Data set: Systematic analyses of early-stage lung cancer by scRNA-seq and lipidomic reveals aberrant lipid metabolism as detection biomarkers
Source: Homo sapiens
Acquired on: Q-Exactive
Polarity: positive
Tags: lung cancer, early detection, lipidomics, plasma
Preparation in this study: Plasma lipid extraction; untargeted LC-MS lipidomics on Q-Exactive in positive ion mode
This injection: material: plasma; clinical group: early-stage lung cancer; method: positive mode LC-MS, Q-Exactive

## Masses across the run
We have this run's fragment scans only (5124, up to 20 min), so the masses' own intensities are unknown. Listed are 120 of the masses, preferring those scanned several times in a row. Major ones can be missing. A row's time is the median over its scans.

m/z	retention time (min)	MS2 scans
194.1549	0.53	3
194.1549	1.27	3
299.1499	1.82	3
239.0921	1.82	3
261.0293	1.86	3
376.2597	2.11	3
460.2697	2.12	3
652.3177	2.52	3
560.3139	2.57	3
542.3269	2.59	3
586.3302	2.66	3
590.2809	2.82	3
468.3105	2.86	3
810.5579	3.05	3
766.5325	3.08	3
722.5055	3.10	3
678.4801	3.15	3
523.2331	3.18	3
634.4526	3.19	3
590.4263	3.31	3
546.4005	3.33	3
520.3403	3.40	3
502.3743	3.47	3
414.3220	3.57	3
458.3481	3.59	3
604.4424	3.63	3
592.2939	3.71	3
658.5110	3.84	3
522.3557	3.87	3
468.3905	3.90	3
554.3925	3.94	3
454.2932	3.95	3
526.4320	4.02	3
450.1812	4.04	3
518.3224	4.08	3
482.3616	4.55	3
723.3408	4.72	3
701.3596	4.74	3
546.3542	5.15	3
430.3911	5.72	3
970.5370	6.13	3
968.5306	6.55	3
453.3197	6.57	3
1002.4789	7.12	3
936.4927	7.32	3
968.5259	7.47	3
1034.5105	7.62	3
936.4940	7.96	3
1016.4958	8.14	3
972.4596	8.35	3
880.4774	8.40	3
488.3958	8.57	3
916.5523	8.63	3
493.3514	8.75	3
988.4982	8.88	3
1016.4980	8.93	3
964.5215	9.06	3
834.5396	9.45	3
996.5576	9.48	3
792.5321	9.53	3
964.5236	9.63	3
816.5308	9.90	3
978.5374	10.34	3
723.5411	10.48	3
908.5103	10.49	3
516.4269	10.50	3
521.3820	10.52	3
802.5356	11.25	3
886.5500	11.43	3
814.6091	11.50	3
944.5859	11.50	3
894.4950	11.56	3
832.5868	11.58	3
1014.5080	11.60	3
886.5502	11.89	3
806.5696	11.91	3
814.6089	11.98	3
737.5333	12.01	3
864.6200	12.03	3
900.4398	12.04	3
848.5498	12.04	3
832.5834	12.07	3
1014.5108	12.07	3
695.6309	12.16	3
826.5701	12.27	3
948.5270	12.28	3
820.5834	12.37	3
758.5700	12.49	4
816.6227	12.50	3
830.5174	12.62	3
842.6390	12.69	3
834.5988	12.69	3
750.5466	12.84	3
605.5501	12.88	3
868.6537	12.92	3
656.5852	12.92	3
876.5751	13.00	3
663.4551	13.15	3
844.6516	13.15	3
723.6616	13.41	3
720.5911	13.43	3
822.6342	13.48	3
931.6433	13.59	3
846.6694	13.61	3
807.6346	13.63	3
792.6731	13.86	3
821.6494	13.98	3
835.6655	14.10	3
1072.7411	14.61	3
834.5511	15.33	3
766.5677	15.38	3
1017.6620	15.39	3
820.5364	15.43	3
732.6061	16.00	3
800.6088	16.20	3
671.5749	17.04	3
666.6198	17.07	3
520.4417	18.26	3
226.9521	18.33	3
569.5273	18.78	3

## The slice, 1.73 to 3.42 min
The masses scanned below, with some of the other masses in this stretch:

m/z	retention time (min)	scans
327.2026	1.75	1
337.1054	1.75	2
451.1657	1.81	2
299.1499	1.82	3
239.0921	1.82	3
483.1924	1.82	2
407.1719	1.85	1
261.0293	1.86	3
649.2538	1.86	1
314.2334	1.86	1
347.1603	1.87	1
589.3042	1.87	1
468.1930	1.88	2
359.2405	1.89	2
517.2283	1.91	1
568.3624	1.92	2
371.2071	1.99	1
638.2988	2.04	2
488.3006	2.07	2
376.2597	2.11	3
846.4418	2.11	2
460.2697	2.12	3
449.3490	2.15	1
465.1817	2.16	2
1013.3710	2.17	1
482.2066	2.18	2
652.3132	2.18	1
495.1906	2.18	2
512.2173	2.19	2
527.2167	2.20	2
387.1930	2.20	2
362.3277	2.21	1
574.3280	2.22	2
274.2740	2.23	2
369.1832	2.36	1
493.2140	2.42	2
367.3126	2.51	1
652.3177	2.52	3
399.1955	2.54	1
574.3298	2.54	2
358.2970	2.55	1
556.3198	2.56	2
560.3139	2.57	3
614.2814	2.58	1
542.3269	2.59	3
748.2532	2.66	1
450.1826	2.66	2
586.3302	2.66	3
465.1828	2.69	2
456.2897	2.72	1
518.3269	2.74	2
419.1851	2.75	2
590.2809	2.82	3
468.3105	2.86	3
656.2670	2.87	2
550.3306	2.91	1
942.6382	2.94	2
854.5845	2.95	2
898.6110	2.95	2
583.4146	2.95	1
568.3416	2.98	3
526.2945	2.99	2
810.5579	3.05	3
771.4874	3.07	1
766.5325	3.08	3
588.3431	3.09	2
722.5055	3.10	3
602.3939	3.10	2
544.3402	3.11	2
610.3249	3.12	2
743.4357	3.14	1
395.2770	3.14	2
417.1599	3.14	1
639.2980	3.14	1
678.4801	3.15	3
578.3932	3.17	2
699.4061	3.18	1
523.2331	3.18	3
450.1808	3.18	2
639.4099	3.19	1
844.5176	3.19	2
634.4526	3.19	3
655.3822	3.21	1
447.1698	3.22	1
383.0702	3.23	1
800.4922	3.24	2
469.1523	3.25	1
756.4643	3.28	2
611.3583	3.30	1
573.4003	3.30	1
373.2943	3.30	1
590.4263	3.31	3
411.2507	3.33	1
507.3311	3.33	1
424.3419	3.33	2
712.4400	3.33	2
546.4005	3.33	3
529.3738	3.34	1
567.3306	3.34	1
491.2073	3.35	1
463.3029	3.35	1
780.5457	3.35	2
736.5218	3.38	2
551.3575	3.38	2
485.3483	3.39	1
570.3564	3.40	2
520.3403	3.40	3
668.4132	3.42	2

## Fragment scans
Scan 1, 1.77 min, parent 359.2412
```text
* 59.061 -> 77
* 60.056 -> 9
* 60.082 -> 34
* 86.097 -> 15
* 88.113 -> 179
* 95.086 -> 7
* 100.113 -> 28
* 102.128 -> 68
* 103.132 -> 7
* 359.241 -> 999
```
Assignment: Ion formula C17H36NaO6+; adduct and structure open. This ion alone may not settle the call.

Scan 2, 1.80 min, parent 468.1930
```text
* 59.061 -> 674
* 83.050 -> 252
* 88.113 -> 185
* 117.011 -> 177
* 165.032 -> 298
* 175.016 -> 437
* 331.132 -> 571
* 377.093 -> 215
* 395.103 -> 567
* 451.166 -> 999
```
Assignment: Small ions: 88.113 C5H14N+, 59.061 C2H7N2+. Formula candidates: C20H30N5O6S+, score 0.11; C21H31N3O7P+, score 0.11.

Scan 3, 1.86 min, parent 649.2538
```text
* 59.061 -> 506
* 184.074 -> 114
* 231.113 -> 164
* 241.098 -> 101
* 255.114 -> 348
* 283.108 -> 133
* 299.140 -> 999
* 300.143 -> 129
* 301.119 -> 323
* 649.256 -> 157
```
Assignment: Small ions: 59.061 C2H7N2+.

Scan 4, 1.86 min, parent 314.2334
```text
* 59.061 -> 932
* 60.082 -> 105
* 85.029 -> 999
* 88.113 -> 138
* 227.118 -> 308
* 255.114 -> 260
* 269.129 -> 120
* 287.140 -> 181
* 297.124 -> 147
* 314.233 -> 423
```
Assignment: Ion formula C17H32NO4+; adduct and structure open. Much of the strong signal is not assigned to this ion.

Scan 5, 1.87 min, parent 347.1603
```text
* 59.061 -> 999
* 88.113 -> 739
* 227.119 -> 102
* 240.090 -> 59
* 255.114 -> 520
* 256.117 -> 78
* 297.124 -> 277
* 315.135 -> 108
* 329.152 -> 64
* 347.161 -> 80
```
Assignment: Neutral losses: CH4O to 315.135. Formula candidates: C18H23N2O5+, score 0.73. Top candidate: [M+H]+ of C18H22N2O5. Under C18H23N2O5+: fragments: 329.152 C18H21N2O4+, 315.135 C17H19N2O4+, 297.124 C17H17N2O3+, 255.114 C15H15N2O2+, 227.119 C14H15N2O+, 88.113 C5H14N+, 59.061 C2H7N2+.

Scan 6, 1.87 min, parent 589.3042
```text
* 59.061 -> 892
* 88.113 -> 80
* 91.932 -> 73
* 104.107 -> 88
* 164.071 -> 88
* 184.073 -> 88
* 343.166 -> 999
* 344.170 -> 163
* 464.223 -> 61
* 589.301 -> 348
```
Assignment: Likely formula C33H40N4O6 ([M+H]+, ion C33H41N4O6+). Confidence 0.84.
Fragment ions:
- 59.061 C2H7N2+
- 88.113 C5H14N+
- 104.107 C5H14NO+
- 164.071 C9H10NO2+
- 589.301 C33H41N4O6+ precursor
Candidates for C33H40N4O6 [M+H]+, with the chance of each:
- 49% C=CC1=C(C)C(CC2=NC(=Cc3[nH]c(CC4NC(=O)C(C)=C4CC)c(C)c3CCC(=O)O)C(CCC(=O)O)=C2C)NC1=O
- 51% other

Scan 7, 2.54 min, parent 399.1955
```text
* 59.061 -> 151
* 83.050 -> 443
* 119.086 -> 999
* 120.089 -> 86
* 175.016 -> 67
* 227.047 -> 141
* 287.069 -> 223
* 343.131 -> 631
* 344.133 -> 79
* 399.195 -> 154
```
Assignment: Small ions: 119.086 C9H11+, 59.061 C2H7N2+.

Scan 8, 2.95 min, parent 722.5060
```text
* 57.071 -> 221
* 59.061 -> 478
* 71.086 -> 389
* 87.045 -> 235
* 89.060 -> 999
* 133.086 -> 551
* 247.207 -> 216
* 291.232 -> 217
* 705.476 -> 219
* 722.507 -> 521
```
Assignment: Tentatively CCCCCCCCCc1ccc(OCCOCCOCCOCCOCCOCCOCCOCCOCCOCCOCCO)cc1 or a related isomer (C37H68O12, [M+NH4]+). Confidence 0.53.
Fragment ions:
- 57.071 C4H9+
- 71.086 C5H11+
- 87.045 C4H7O2+
- 89.060 C4H9O2+
- 133.086 C6H13O3+
- 247.207 C17H27O+
- 291.232 C19H31O2+
- 722.507 C37H72NO12+ precursor
Candidates for C37H68O12 [M+NH4]+, with the chance of each:
- 35% CCCCCCCCCc1ccc(OCCOCCOCCOCCOCCOCCOCCOCCOCCOCCOCCO)cc1
- 11% CCCCCCC(C)(C)c1ccc(OCCOCCOCCOCCOCCOCCOCCOCCOCCOCCOCCO)cc1
- 7% CCC(C)CCC(CC)c1ccc(OCCOCCOCCOCCOCCOCCOCCOCCOCCOCCOCCO)cc1
- 47% other

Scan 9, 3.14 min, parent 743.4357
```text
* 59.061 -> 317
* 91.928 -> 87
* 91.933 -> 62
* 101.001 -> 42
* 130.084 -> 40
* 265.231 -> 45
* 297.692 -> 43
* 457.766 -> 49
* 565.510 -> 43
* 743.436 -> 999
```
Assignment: Appears at about the same time as scan 8, and the two masses fit one molecule, C37H68O12, as [M+NH4]+ there and [M+K]+ here. That would make the ion C37H68KO12+.

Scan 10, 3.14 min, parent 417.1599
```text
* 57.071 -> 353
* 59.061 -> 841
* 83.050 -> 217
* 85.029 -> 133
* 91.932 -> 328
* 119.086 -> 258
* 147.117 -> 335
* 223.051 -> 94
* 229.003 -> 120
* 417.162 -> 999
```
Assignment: Likely formula C19H30O6P2 ([M+H]+, ion C19H31O6P2+). This scan alone may not settle the call. Confidence 0.75.
Fragment ions:
- 57.071 C4H9+
- 83.050 C5H7O+
- 85.029 C4H5O2+
- 119.086 C9H11+
- 147.117 C11H15+
- 223.051 C4H17O6P2+ loss of C15H14
- 229.003 C5H11O6P2+ loss of C14H20
- 417.162 C19H31O6P2+ precursor
Candidates for C19H30O6P2 [M+H]+, with the chance of each:
- 28% CC(C)(C)c1ccc(OP2OCC3(COP(O)OC3)CO2)c(C(C)(C)C)c1
- 72% other

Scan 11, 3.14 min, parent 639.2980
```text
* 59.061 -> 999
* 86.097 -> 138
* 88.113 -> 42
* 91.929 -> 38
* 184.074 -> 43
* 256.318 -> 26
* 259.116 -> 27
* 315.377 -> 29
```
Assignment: Small ions: 86.097 C5H12N+, 59.061 C2H7N2+.

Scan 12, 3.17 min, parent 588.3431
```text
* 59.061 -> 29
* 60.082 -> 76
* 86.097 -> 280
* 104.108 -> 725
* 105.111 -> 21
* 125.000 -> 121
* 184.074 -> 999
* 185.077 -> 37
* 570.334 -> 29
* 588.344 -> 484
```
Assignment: Small ions: 104.108 C5H14NO+, 86.097 C5H12N+, 60.082 C3H10N+.

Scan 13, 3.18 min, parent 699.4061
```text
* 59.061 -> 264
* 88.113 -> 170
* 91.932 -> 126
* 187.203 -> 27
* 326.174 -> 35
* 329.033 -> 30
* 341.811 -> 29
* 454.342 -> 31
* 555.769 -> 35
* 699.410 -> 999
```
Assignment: Small ions: 88.113 C5H14N+, 59.061 C2H7N2+.

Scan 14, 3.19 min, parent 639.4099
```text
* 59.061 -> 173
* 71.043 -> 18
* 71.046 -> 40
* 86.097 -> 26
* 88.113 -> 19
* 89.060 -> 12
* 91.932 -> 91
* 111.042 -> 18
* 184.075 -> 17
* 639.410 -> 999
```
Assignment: Small ions: 89.060 C4H9O2+, 88.113 C5H14N+, 86.097 C5H12N+, 59.061 C2H7N2+.

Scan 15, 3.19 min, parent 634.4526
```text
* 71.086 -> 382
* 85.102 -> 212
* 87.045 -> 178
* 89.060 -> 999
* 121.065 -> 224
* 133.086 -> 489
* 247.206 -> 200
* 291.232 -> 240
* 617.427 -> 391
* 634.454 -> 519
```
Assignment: Neutral formula C33H60O10 ([M+NH4]+); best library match Nonoxynol-9, SMILES CCCCCCCCCc1ccc(OCCOCCOCCOCCOCCOCCOCCOCCOCCO)cc1.
Fragment ions:
- 71.086 C5H11+ (piece *CCCCC)
- 85.102 C6H13+ (piece *CCCCCC)
- 87.045 C4H7O2+
- 89.060 C4H9O2+ (piece *CCOCCO)
- 121.065 C8H9O+
- 133.086 C6H13O3+ (piece *CCOCCOCCO)
- 247.206 C17H27O+ (piece *CCOc1ccc(CCCCCCCCC)cc1)
- 291.232 C19H31O2+ (piece *CCOCCOc1ccc(CCCCCCCCC)cc1)
- 617.427 C33H61O10+ loss of NH3
- 634.454 C33H64NO10+ precursor

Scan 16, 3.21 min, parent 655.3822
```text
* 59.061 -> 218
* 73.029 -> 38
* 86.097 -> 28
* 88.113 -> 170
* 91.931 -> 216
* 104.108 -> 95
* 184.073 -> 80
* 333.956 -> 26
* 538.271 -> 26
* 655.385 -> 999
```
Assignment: Elutes with scan 15, and the two masses fit one molecule, C33H60O10, as [M+NH4]+ there and [M+K]+ here. Going by this scan only: Small ions: 104.108 C5H14NO+, 88.113 C5H14N+, 86.097 C5H12N+, 73.029 C3H5O2+, 59.061 C2H7N2+.

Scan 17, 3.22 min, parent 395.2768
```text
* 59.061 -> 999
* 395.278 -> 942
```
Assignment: Ion formula C21H40NaO5+; adduct and structure open. This ion alone may not settle the call. Much of the strong signal is not assigned to this ion.

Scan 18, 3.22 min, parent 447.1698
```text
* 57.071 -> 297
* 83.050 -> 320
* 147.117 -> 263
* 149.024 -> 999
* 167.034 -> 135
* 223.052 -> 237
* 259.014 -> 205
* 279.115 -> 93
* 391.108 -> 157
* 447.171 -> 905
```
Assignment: Neutral losses: C4H8 to 391.108. Small ions: 147.117 C11H15+, 57.071 C4H9+. Formula candidates: C21H27N4O5S+, score 0.14.

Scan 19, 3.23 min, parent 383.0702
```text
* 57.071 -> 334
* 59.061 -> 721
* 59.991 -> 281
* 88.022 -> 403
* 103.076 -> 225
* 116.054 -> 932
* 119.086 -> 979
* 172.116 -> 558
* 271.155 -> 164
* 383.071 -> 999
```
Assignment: Small ions: 119.086 C9H11+, 59.061 C2H7N2+, 57.071 C4H9+.

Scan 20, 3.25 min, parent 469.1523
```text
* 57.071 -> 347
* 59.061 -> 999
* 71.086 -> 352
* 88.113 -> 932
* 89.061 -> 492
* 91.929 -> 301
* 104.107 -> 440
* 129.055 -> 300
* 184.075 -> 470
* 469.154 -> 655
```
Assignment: Small ions: 104.107 C5H14NO+, 89.061 C4H9O2+, 88.113 C5H14N+, 71.086 C5H11+, 59.061 C2H7N2+, 57.071 C4H9+.

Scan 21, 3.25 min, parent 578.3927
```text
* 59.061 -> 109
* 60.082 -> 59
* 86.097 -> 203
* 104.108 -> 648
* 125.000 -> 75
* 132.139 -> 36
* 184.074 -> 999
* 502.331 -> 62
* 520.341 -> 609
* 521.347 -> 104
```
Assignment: Small ions: 104.108 C5H14NO+, 86.097 C5H12N+, 60.082 C3H10N+, 59.061 C2H7N2+.

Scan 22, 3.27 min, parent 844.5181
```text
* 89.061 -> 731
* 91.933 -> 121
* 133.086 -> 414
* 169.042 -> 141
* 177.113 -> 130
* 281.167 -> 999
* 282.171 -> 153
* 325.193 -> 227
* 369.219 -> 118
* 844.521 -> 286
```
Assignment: Small ions: 89.061 C4H9O2+.

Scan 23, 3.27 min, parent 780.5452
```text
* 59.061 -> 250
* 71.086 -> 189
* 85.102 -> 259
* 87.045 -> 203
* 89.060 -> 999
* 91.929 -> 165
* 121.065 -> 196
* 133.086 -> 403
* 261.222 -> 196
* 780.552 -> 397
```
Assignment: Best ion formula, uncertain: C40H78NO13+. Confidence 0.66.
Fragment ions:
- 71.086 C5H11+
- 85.102 C6H13+
- 87.045 C4H7O2+
- 89.060 C4H9O2+
- 121.065 C8H9O+
- 133.086 C6H13O3+
- 261.222 C18H29O+
- 780.552 C40H78NO13+ precursor

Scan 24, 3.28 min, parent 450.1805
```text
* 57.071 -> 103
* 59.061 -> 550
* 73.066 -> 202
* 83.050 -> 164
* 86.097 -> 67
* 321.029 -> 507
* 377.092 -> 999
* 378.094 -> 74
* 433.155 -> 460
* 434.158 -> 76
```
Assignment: Neutral losses: NH3 to 433.155. Formula candidates: C28H24N3O3+, score 0.62; C20H28N5O5S+, score 0.19; C23H24N5O5+, score 0.08. Top candidate: [M+H]+ of C28H23N3O3. Under C28H24N3O3+: peaks explained: 433.155 C28H21N2O3+, 377.092 C24H13N2O3+, 86.097 C5H12N+, 83.050 C5H7O+, 73.066 C4H9O+, 59.061 C2H7N2+, 57.071 C4H9+.

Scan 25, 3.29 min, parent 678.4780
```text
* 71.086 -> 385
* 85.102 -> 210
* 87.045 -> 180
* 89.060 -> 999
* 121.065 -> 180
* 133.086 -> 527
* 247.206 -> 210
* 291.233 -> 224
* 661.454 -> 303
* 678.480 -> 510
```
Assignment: Likely formula C35H64O11 ([M+NH4]+, ion C35H68NO11+). Confidence 0.97. Likely class: Phenol ethers.
Fragment ions:
- 71.086 C5H11+
- 85.102 C6H13+
- 87.045 C4H7O2+
- 89.060 C4H9O2+
- 121.065 C8H9O+
- 133.086 C6H13O3+
- 247.206 C17H27O+
- 291.233 C19H31O2+
- 661.454 C35H65O11+ loss of NH3
- 678.480 C35H68NO11+ precursor
Candidates for C35H64O11 [M+NH4]+, with the chance of each:
- 29% CCCCCCCCCc1ccc(OCCOCCOCCOCCOCCOCCOCCOCCOCCOCCO)cc1
- 14% CCCCCCC(C)(C)c1ccc(OCCOCCOCCOCCOCCOCCOCCOCCOCCOCCO)cc1
- 6% CC(C)C(C)CC(C)(C)c1ccc(OCCOCCOCCOCCOCCOCCOCCOCCOCCOCCO)cc1
- 3% CC(C)CCCCCCc1ccc(OCCOCCOCCOCCOCCOCCOCCOCCOCCOCCO)cc1
- 48% other

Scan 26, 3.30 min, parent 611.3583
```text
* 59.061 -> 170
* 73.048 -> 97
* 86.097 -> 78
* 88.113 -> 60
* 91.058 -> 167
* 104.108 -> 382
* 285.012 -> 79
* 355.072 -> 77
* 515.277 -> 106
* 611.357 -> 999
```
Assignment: Small ions: 104.108 C5H14NO+, 88.113 C5H14N+, 86.097 C5H12N+, 59.061 C2H7N2+.

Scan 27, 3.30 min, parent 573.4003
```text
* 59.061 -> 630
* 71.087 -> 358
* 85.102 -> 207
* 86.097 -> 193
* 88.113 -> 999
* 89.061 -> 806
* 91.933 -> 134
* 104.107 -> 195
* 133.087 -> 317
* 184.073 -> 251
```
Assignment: Small ions: 104.107 C5H14NO+, 89.061 C4H9O2+, 88.113 C5H14N+, 86.097 C5H12N+, 85.102 C6H13+, 71.087 C5H11+, 59.061 C2H7N2+.

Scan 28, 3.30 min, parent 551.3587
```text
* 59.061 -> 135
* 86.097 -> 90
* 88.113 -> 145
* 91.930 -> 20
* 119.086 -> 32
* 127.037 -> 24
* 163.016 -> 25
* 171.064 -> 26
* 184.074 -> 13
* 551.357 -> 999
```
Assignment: Small ions: 119.086 C9H11+, 88.113 C5H14N+, 86.097 C5H12N+, 59.061 C2H7N2+.

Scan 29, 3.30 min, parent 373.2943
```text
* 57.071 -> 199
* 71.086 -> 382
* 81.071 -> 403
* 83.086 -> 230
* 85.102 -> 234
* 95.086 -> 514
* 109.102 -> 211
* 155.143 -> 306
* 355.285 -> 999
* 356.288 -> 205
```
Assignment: [M+H]+ of MG 18:1;O, C21H40O5. Confidence 0.91.
Fragment ions:
- 57.071 C4H9+
- 71.086 C5H11+
- 81.071 C6H9+
- 83.086 C6H11+
- 85.102 C6H13+
- 95.086 C7H11+
- 109.102 C8H13+
- 155.143 C10H19O+
- 355.285 C21H39O4+ loss of H2O

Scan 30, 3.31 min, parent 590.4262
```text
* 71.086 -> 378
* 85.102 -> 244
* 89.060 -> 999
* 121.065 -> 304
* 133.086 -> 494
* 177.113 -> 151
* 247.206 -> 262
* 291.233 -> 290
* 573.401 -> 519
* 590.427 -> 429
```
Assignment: Tentatively CCCCCCCCCc1ccc(OCCOCCOCCOCCOCCOCCOCCOCCO)cc1 or a related isomer (C31H56O9, [M+NH4]+). Confidence 0.51.
Fragment ions:
- 71.086 C5H11+
- 85.102 C6H13+
- 121.065 C8H9O+
- 247.206 C17H27O+
- 291.233 C19H31O2+
- 573.401 C31H57O9+ loss of NH3
- 590.427 C31H60NO9+ precursor
Candidates for C31H56O9 [M+NH4]+, with the chance of each:
- 30% CCCCCCCCCc1ccc(OCCOCCOCCOCCOCCOCCOCCOCCO)cc1
- 15% CCCCCCC(C)(C)c1ccc(OCCOCCOCCOCCOCCOCCOCCOCCO)cc1
- 3% CCC(C)CCC(CC)c1ccc(OCCOCCOCCOCCOCCOCCOCCOCCO)cc1
- 52% other

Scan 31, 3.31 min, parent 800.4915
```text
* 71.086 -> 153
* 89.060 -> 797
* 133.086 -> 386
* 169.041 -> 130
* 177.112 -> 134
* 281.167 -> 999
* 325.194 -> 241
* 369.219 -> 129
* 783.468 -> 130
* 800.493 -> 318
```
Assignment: Neutral losses: NH3 to 783.468. Small ions: 89.060 C4H9O2+, 71.086 C5H11+.

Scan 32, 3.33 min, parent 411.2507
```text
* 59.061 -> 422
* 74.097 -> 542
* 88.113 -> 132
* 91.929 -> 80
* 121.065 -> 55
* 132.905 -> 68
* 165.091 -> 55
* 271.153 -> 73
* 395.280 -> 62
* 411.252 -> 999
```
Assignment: Appears at about the same time as scan 29, and the two masses fit one molecule, C21H40O5, as [M+H]+ there and [M+K]+ here. The ion is then C21H40KO5+.

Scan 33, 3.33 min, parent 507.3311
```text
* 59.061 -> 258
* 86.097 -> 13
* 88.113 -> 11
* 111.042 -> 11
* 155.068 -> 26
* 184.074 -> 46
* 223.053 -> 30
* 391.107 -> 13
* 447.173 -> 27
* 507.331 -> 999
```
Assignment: Ion formula C27H48NaO7+; adduct and structure open. This ion alone may not settle the call.

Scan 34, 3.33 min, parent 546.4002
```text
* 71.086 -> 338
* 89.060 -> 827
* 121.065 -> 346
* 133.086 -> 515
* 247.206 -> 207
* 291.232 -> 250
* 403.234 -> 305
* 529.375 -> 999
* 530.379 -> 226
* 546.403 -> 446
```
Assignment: Tentatively CCCCCCCCCc1ccc(OCCOCCOCCOCCOCCOCCOCCO)cc1 or a related isomer (C29H52O8, [M+NH4]+). Confidence 0.52. Likely class: Benzene and substituted derivatives.
Fragment ions:
- 71.086 C5H11+
- 121.065 C8H9O+
- 247.206 C17H27O+
- 291.232 C19H31O2+
- 403.234 C20H35O8+ loss of C9H21N
- 529.375 C29H53O8+ loss of NH3
- 546.403 C29H56NO8+ precursor
Candidates for C29H52O8 [M+NH4]+, with the chance of each:
- 22% CCCCCCCCCc1ccc(OCCOCCOCCOCCOCCOCCOCCO)cc1
- 18% CCCCCCC(C)(C)c1ccc(OCCOCCOCCOCCOCCOCCOCCO)cc1
- 60% other

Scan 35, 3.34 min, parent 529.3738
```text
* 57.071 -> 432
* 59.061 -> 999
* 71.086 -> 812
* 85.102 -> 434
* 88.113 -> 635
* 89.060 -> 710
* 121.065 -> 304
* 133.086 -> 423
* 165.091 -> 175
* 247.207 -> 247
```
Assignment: Appears at about the same time as scan 34, and the two masses fit one molecule, C29H52O8, as [M+NH4]+ there and [M+H]+ here. Without that clue: Small ions: 89.060 C4H9O2+, 88.113 C5H14N+, 85.102 C6H13+, 71.086 C5H11+, 59.061 C2H7N2+, 57.071 C4H9+.

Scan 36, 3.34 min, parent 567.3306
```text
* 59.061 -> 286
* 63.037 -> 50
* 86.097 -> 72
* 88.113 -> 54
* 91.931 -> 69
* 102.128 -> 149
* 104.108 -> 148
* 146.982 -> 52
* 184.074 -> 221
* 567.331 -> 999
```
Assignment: Elutes with scan 34, and the two masses fit one molecule, C29H52O8, as [M+NH4]+ there and [M+K]+ here. Going by this scan only: Small ions: 104.108 C5H14NO+, 102.128 C6H16N+, 88.113 C5H14N+, 86.097 C5H12N+, 59.061 C2H7N2+.

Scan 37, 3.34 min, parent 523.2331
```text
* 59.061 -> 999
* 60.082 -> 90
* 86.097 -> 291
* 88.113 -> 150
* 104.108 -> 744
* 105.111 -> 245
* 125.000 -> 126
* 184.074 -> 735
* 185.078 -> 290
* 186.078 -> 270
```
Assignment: Small ions: 104.108 C5H14NO+, 88.113 C5H14N+, 86.097 C5H12N+, 60.082 C3H10N+, 59.061 C2H7N2+.

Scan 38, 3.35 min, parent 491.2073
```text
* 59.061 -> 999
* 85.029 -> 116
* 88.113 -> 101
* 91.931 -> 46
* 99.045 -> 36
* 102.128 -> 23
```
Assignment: Small ions: 88.113 C5H14N+, 85.029 C4H5O2+, 59.061 C2H7N2+.

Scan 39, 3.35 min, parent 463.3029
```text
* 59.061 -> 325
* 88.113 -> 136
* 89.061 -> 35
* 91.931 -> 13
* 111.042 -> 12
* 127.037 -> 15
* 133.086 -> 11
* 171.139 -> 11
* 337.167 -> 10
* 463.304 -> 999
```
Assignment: Ion formula C25H44NaO6+; adduct and structure open. This ion alone may not settle the call.

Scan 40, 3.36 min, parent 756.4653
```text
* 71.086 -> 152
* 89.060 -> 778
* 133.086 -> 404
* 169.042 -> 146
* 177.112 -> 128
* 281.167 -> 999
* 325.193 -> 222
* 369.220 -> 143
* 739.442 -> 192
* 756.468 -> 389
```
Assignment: Neutral losses: NH3 to 739.442. Small ions: 89.060 C4H9O2+, 71.086 C5H11+.

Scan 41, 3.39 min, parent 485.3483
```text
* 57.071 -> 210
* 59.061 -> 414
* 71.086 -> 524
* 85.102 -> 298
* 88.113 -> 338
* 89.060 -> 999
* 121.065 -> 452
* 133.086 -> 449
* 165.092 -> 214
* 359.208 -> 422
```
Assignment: Tentatively CCCCCCCCCc1ccc(OCCOCCOCCOCCOCCOCCO)cc1 or a related isomer (C27H48O7, [M+H]+). Confidence 0.53. Likely class: Phenol ethers.
Fragment ions:
- 57.071 C4H9+
- 71.086 C5H11+
- 85.102 C6H13+
- 121.065 C8H9O+
- 165.092 C10H13O2+
- 359.208 C18H31O7+ loss of C9H18
Candidates for C27H48O7 [M+H]+, with the chance of each:
- 32% CCCCCCCCCc1ccc(OCCOCCOCCOCCOCCOCCO)cc1
- 12% CCCCCCC(C)(C)c1ccc(OCCOCCOCCOCCOCCOCCO)cc1
- 4% CCC(C)CCC(CC)c1ccc(OCCOCCOCCOCCOCCOCCO)cc1
- 52% other

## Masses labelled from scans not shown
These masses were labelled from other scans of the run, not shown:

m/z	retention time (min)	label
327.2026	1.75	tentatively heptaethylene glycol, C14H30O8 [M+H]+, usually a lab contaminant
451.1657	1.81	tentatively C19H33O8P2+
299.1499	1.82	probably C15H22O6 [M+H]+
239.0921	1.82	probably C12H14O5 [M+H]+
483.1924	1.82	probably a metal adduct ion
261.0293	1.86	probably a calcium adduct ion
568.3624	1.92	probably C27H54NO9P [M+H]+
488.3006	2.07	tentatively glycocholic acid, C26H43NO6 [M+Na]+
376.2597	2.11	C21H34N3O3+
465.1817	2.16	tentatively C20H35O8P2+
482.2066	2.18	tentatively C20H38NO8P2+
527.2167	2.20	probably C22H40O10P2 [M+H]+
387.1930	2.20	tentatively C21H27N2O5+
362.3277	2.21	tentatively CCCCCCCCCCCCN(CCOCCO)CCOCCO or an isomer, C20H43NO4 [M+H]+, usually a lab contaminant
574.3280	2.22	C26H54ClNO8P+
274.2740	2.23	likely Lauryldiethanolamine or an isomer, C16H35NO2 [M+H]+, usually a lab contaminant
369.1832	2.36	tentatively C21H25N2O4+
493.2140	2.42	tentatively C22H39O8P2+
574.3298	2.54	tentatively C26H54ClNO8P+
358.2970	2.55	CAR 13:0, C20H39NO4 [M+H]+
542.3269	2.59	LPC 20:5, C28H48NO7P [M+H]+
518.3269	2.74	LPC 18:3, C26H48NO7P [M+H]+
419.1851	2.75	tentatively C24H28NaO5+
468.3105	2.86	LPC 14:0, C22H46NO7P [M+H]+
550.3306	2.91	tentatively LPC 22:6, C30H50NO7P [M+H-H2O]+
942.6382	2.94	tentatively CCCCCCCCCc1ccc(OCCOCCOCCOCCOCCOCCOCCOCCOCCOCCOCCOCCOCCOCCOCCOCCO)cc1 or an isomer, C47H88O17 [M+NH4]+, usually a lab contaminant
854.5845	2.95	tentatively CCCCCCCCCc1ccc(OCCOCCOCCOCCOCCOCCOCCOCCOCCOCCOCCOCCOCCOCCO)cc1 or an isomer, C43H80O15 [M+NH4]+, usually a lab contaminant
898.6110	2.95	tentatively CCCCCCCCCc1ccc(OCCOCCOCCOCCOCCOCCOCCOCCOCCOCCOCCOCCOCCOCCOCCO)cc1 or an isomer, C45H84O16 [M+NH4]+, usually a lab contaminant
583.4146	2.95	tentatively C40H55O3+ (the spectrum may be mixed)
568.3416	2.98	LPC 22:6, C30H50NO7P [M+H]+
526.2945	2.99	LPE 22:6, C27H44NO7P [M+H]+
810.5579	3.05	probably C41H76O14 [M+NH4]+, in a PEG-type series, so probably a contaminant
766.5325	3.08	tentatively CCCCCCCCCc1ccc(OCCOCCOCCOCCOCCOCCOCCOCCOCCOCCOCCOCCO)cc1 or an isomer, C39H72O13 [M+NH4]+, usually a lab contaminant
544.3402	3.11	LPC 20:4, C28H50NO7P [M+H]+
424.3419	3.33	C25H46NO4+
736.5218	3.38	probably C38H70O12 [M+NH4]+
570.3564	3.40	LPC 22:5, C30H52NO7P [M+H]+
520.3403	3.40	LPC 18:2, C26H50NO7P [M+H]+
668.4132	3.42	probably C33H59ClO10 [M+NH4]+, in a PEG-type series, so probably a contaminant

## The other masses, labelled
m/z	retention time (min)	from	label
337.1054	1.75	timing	probably [M+K]+ of the molecule that gives 299.1499 (C15H22O6)
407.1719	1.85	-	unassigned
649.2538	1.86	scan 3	unassigned
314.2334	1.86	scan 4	probably C17H32NO4+ (the spectrum may be mixed)
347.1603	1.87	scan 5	unassigned
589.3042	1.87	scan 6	probably C33H40N4O6 [M+H]+
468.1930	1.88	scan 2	unassigned
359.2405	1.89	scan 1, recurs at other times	probably C17H36NaO6+ (perhaps background, or a peak's tail)
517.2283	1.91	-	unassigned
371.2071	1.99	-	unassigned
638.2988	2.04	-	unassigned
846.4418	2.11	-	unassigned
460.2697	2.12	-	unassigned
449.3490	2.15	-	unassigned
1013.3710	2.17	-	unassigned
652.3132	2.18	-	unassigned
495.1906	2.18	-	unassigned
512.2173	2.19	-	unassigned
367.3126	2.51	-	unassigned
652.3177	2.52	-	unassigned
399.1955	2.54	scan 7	unassigned
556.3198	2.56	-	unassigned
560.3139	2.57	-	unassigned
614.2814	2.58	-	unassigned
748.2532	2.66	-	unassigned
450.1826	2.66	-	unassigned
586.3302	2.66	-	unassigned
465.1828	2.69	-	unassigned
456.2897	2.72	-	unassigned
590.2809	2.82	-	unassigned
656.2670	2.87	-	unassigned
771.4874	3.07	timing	probably [M+Na]+ of the molecule that gives 766.5325 (C39H72O13), usually a lab contaminant
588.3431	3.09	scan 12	unassigned
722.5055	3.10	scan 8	tentatively CCCCCCCCCc1ccc(OCCOCCOCCOCCOCCOCCOCCOCCOCCOCCOCCO)cc1 or an isomer, C37H68O12 [M+NH4]+, usually a lab contaminant
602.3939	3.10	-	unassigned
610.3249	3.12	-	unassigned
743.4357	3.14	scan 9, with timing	probably [M+K]+ of the molecule that gives 722.5055 (C37H68O12), usually a lab contaminant
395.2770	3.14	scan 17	probably C21H40NaO5+ (the spectrum may be mixed)
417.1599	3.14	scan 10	probably C19H30O6P2 [M+H]+
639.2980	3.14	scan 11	unassigned
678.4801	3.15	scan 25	probably C35H64O11 [M+NH4]+, in a PEG-type series, so probably a contaminant
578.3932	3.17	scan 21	unassigned
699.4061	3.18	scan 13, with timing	probably [M+K]+ of the molecule that gives 678.4801 (C35H64O11), in a PEG-type series, so probably a contaminant
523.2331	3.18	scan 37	unassigned
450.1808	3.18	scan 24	unassigned
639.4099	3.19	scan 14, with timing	probably [M+Na]+ of the molecule that gives 634.4526 (putatively Nonoxynol-9), usually a lab contaminant
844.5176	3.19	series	probably an ethoxylated polymer, in a series 44.026 Da apart in neutral mass
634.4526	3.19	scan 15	putatively Nonoxynol-9, C33H60O10 [M+NH4]+, usually a lab contaminant
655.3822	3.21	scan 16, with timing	probably [M+K]+ of the molecule that gives 634.4526 (putatively Nonoxynol-9), usually a lab contaminant
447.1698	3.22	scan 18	unassigned
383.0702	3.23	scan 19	unassigned
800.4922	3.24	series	probably an ethoxylated polymer, in a series 44.026 Da apart in neutral mass
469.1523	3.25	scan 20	unassigned
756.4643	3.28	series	probably an ethoxylated polymer, in a series 44.026 Da apart in neutral mass
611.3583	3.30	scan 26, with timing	probably [M+K]+ of the molecule that gives 590.4263 (tentatively CCCCCCCCCc1ccc(OCCOCCOCCOCCOCCOCCOCCOCCO)cc1 or an isomer), usually a lab contaminant
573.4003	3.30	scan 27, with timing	probably [M+H]+ of the molecule that gives 590.4263 (tentatively CCCCCCCCCc1ccc(OCCOCCOCCOCCOCCOCCOCCOCCO)cc1 or an isomer), usually a lab contaminant
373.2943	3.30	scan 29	MG 18:1;O, C21H40O5 [M+H]+
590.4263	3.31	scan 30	tentatively CCCCCCCCCc1ccc(OCCOCCOCCOCCOCCOCCOCCOCCO)cc1 or an isomer, C31H56O9 [M+NH4]+, usually a lab contaminant
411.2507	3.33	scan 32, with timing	probably [M+K]+ of the molecule that gives 373.2943 (MG 18:1;O)
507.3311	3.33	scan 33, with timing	probably [M+Na]+ of the molecule that gives 485.3483 (tentatively CCCCCCCCCc1ccc(OCCOCCOCCOCCOCCOCCO)cc1 or an isomer), usually a lab contaminant
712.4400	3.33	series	probably an ethoxylated polymer, in a series 44.026 Da apart in neutral mass
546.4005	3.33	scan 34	tentatively CCCCCCCCCc1ccc(OCCOCCOCCOCCOCCOCCOCCO)cc1 or an isomer, C29H52O8 [M+NH4]+, usually a lab contaminant
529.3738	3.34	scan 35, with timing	probably [M+H]+ of the molecule that gives 546.4005 (tentatively CCCCCCCCCc1ccc(OCCOCCOCCOCCOCCOCCOCCO)cc1 or an isomer), usually a lab contaminant
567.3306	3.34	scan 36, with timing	probably [M+K]+ of the molecule that gives 546.4005 (tentatively CCCCCCCCCc1ccc(OCCOCCOCCOCCOCCOCCOCCO)cc1 or an isomer), usually a lab contaminant
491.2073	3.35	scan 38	unassigned
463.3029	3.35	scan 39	probably C25H44NaO6+
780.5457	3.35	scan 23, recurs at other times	tentatively C40H78NO13+ (perhaps background, or a peak's tail)
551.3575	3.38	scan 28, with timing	probably [M+Na]+ of the molecule that gives 546.4005 (tentatively CCCCCCCCCc1ccc(OCCOCCOCCOCCOCCOCCOCCO)cc1 or an isomer), usually a lab contaminant
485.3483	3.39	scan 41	tentatively CCCCCCCCCc1ccc(OCCOCCOCCOCCOCCOCCO)cc1 or an isomer, C27H48O7 [M+H]+, usually a lab contaminant

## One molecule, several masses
- At 1.82 min, 2 masses probably come from one molecule, C15H22O6: 299.1499 [M+H]+ and 337.1054 [M+K]+.
- At 3.08 min, 2 masses probably come from one molecule, tentatively CCCCCCCCCc1ccc(OCCOCCOCCOCCOCCOCCOCCOCCOCCOCCOCCOCCO)cc1 or an isomer (C39H72O13), usually a lab contaminant: 766.5325 [M+NH4]+ and 771.4874 [M+Na]+.
- At 3.10 min, 2 masses probably come from one molecule, tentatively CCCCCCCCCc1ccc(OCCOCCOCCOCCOCCOCCOCCOCCOCCOCCOCCO)cc1 or an isomer (C37H68O12), usually a lab contaminant: 722.5055 [M+NH4]+ and 743.4357 [M+K]+.
- At 3.15 min, 2 masses probably come from one molecule, C35H64O11, in a PEG-type series, so probably a contaminant: 678.4801 [M+NH4]+ and 699.4061 [M+K]+.
- At 3.19 min, 3 masses probably come from one molecule, putatively Nonoxynol-9 (C33H60O10), usually a lab contaminant: 634.4526 [M+NH4]+, 639.4099 [M+Na]+ and 655.3822 [M+K]+.
- At 3.30 min, 2 masses probably come from one molecule, MG 18:1;O (C21H40O5): 373.2943 [M+H]+ and 411.2507 [M+K]+.
- At 3.31 min, 3 masses probably come from one molecule, tentatively CCCCCCCCCc1ccc(OCCOCCOCCOCCOCCOCCOCCOCCO)cc1 or an isomer (C31H56O9), usually a lab contaminant: 590.4263 [M+NH4]+, 573.4003 [M+H]+ and 611.3583 [M+K]+.
- At 3.33 min, 4 masses probably come from one molecule, tentatively CCCCCCCCCc1ccc(OCCOCCOCCOCCOCCOCCOCCO)cc1 or an isomer (C29H52O8), usually a lab contaminant: 546.4005 [M+NH4]+, 529.3738 [M+H]+, 551.3575 [M+Na]+ and 567.3306 [M+K]+.
- At 3.39 min, 2 masses probably come from one molecule, tentatively CCCCCCCCCc1ccc(OCCOCCOCCOCCOCCOCCO)cc1 or an isomer (C27H48O7), usually a lab contaminant: 485.3483 [M+H]+ and 507.3311 [M+Na]+.